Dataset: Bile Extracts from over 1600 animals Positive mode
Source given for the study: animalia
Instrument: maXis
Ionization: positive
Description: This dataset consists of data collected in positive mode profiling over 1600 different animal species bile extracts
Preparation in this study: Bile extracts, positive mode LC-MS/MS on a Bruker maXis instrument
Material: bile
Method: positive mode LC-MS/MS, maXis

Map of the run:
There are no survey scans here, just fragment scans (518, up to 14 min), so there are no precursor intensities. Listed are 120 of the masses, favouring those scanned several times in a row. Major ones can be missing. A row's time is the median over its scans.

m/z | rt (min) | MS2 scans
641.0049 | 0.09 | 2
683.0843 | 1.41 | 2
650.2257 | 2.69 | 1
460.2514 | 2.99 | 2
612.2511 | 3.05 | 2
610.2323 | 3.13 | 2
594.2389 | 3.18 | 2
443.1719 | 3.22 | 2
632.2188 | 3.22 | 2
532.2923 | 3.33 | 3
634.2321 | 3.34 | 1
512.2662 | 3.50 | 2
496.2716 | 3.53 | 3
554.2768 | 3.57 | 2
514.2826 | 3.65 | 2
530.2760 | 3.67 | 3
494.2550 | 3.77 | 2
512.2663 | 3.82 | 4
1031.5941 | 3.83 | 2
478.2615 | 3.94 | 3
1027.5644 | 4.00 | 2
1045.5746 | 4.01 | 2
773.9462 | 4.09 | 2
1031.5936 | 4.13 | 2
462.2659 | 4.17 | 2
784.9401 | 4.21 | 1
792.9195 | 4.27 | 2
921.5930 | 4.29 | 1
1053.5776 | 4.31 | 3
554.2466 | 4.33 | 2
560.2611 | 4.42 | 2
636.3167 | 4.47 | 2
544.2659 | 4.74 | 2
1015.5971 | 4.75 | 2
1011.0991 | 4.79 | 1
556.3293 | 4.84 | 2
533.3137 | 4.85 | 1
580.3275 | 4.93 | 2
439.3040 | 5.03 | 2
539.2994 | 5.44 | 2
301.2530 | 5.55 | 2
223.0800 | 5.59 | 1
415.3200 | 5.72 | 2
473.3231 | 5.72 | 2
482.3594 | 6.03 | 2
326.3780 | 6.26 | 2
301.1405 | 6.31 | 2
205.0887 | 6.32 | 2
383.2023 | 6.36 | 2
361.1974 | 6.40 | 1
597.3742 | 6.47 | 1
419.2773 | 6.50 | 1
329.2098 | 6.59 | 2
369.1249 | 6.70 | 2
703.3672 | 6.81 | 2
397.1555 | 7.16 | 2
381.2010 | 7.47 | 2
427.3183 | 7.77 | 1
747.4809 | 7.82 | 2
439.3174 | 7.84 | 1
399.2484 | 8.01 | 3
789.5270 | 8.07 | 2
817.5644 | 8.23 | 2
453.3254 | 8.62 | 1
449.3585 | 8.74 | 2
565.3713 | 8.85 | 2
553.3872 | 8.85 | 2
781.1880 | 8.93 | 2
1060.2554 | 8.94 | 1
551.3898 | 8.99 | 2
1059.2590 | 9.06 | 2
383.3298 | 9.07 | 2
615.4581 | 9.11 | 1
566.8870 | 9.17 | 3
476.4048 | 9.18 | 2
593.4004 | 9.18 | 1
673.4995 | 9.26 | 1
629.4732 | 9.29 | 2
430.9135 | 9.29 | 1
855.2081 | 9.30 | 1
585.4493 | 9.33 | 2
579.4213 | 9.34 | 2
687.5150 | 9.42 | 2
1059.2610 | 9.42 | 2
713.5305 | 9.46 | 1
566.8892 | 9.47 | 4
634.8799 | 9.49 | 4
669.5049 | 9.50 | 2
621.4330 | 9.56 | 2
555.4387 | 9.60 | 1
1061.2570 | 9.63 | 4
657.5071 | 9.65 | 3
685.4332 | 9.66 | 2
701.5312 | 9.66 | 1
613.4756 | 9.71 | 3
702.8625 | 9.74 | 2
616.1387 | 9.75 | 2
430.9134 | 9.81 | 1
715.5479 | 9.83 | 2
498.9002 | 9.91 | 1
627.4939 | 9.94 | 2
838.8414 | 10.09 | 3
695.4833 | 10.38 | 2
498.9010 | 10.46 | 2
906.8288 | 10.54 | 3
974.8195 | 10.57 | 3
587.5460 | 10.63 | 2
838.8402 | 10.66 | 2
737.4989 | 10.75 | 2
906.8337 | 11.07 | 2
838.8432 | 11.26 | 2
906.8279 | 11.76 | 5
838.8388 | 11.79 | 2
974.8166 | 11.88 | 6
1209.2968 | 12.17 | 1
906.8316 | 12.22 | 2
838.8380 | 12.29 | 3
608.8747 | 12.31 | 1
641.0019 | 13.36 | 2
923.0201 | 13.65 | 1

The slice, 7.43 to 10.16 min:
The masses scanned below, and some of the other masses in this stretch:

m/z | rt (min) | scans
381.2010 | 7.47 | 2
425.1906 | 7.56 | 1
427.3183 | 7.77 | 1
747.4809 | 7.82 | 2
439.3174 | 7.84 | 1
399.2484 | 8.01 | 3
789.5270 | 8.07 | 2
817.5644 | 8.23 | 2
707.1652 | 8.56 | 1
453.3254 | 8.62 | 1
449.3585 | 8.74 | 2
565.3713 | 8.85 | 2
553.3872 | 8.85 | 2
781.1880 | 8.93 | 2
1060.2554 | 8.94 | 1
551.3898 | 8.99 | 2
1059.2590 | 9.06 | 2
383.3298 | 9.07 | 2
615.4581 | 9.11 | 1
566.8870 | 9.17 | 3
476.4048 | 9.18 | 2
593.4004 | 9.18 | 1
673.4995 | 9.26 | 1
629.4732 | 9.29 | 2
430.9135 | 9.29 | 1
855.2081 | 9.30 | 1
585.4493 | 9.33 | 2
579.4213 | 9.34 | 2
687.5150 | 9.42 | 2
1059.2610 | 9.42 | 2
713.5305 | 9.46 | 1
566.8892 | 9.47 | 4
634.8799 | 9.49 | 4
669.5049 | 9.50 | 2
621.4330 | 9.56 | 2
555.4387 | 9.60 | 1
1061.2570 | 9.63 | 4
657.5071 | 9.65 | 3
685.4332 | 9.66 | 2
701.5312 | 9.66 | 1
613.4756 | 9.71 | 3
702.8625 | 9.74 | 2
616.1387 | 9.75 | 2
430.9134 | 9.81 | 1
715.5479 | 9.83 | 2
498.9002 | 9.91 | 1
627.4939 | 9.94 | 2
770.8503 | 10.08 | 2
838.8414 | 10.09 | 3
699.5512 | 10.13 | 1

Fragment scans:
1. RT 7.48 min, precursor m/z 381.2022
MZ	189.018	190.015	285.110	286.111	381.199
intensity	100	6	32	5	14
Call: Candidate ion formulas, none certain: C19H29N2O6+ 0.24.

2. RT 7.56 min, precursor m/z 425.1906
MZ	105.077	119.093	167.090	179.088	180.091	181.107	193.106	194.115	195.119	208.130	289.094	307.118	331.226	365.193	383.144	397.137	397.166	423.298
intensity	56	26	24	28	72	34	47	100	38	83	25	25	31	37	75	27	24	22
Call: Losses from the precursor: C3H6 to 383.144.

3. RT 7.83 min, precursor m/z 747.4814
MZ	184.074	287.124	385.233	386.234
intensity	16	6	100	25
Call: Ion formula C44H68NaO8+; adduct and structure open.

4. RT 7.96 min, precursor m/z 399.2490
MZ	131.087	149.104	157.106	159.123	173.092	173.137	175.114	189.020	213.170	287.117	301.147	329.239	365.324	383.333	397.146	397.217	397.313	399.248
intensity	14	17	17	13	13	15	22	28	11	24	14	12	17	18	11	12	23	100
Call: Fragments with one fitting formula: 131.087 C10H11+.

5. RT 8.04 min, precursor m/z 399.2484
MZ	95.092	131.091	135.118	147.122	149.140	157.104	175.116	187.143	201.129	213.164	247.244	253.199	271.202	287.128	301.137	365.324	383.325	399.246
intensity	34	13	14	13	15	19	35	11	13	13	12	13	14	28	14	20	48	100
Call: Fragments with one fitting formula: 149.140 C5H17N4O+, 135.118 C10H15+.

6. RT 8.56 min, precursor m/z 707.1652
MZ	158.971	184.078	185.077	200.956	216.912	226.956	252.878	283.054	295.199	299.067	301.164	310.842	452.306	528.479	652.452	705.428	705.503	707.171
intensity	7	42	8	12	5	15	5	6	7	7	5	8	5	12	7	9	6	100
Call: Reads as siloxane background ion. This scan alone may not settle the call. (p = 0.91)

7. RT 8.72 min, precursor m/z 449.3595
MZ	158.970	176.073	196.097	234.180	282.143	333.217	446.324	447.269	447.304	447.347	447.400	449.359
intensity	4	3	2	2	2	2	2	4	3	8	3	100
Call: Ion formula probably C26H50NaO4+. This scan alone may not settle the call.

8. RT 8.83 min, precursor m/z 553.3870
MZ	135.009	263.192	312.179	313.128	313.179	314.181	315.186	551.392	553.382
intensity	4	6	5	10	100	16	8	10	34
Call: Ion formula C30H58NaO5S+; adduct and structure open. Another ion of the same compound would help confirm this.

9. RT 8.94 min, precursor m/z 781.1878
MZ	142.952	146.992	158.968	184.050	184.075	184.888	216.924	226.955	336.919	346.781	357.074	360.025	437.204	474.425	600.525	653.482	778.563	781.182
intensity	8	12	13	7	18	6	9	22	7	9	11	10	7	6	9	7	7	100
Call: Reads as siloxane background ion. This scan alone may not settle the call. (p = 0.93)

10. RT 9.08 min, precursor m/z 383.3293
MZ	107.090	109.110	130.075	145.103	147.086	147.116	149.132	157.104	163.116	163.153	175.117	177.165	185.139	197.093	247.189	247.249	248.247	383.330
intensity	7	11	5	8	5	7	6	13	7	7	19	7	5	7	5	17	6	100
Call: Ion formula probably C27H43O+.

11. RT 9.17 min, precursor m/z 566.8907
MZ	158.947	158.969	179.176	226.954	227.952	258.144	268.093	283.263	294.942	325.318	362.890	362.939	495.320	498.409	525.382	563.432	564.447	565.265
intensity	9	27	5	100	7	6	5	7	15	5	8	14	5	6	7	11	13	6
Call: Reads as salt cluster ion. This scan alone may not settle the call. (p = 0.65)

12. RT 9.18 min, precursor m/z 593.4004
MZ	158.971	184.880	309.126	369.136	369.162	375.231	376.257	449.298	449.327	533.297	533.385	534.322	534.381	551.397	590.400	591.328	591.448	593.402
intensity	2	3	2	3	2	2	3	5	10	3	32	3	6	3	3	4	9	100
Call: Losses from the precursor: C2H4O2 to 533.385.

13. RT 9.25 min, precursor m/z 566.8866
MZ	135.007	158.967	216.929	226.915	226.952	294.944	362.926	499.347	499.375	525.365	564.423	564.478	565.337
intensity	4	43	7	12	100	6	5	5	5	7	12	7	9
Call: Reads as salt cluster ion. (p = 0.57)

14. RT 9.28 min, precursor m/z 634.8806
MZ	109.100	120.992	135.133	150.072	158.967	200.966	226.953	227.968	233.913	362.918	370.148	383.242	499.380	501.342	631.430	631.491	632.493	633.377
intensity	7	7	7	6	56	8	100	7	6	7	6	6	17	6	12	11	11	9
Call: Reads as salt cluster ion. This scan alone may not settle the call. (p = 0.78)

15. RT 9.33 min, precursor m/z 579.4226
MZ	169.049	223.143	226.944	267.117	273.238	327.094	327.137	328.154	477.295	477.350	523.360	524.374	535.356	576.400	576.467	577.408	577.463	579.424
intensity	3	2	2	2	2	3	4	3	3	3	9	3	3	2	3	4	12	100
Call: Losses from the precursor: C4H8 to 523.360.

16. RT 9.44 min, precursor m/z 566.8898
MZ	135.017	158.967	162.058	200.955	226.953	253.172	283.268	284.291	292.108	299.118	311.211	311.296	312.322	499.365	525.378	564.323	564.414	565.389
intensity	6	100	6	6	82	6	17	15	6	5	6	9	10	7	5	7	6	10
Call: Reads as salt cluster ion. This scan alone may not settle the call. (p = 0.57)

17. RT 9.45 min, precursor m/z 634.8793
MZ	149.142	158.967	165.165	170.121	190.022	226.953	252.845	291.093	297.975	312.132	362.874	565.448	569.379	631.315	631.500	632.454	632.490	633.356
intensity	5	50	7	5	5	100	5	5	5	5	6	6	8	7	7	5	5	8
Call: Reads as salt cluster ion. This scan alone may not settle the call. (p = 0.78)

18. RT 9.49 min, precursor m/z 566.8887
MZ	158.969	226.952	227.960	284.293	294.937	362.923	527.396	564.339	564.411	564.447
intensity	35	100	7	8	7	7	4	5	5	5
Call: Reads as salt cluster ion. (p = 0.86)

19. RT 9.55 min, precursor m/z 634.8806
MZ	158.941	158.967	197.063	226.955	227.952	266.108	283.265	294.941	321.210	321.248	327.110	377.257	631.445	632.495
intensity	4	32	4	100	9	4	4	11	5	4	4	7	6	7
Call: Reads as salt cluster ion. (p = 0.80)

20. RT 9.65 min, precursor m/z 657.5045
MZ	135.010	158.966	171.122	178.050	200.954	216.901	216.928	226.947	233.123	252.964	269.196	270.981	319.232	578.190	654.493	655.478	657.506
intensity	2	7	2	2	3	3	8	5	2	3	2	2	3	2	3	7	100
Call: Ion formula probably C39H70NaO6+. This scan alone may not settle the call.

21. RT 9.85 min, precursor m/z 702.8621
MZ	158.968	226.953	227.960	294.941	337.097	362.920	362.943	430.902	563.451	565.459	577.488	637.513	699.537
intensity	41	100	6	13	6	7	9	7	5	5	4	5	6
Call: Reads as salt cluster ion. (p = 0.64)

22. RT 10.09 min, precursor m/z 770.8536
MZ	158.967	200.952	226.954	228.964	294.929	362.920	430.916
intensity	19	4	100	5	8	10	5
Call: Reads as salt cluster ion. This scan alone may not settle the call. (p = 0.88)

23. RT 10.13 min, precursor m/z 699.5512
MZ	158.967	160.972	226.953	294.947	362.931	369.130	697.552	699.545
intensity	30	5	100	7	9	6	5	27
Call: Reads as inorganic or metal-containing ion. (p = 0.80)

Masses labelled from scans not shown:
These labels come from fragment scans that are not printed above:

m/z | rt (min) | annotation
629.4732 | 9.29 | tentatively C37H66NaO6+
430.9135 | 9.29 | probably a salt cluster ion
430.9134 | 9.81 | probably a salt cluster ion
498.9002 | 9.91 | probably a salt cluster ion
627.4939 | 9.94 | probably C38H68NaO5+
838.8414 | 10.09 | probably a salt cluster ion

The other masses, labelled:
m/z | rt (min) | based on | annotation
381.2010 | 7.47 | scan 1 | unknown
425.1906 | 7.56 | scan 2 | unknown
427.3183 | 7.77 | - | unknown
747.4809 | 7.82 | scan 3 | probably C44H68NaO8+
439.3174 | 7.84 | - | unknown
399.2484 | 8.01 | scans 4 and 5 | unknown
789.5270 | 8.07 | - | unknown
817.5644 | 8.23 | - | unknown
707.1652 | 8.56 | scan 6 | probably a siloxane background ion
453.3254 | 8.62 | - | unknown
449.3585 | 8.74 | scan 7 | tentatively C26H50NaO4+
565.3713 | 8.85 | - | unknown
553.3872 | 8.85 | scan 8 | probably C30H58NaO5S+
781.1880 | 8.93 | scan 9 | probably a siloxane background ion
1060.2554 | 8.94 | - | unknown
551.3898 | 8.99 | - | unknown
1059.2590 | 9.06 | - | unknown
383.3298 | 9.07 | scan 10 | tentatively C27H43O+
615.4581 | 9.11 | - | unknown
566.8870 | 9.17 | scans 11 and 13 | probably a salt cluster ion
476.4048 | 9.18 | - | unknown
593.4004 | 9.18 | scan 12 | unknown
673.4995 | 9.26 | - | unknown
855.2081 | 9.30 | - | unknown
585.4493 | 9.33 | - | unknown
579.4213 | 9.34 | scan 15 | unknown
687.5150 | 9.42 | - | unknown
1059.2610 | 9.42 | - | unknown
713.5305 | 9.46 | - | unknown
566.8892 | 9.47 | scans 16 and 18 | probably a salt cluster ion
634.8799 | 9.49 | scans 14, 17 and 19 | probably a salt cluster ion
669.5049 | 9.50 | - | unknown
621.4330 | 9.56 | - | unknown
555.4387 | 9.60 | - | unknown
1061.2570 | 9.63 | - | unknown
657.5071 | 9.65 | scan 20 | tentatively C39H70NaO6+
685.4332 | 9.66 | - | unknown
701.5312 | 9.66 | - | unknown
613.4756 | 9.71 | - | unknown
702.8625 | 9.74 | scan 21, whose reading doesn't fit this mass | unknown
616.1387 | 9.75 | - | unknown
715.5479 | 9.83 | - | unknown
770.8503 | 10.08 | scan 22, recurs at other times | probably a salt cluster ion (perhaps background, or a peak's tail)
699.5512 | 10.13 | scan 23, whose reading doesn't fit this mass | unknown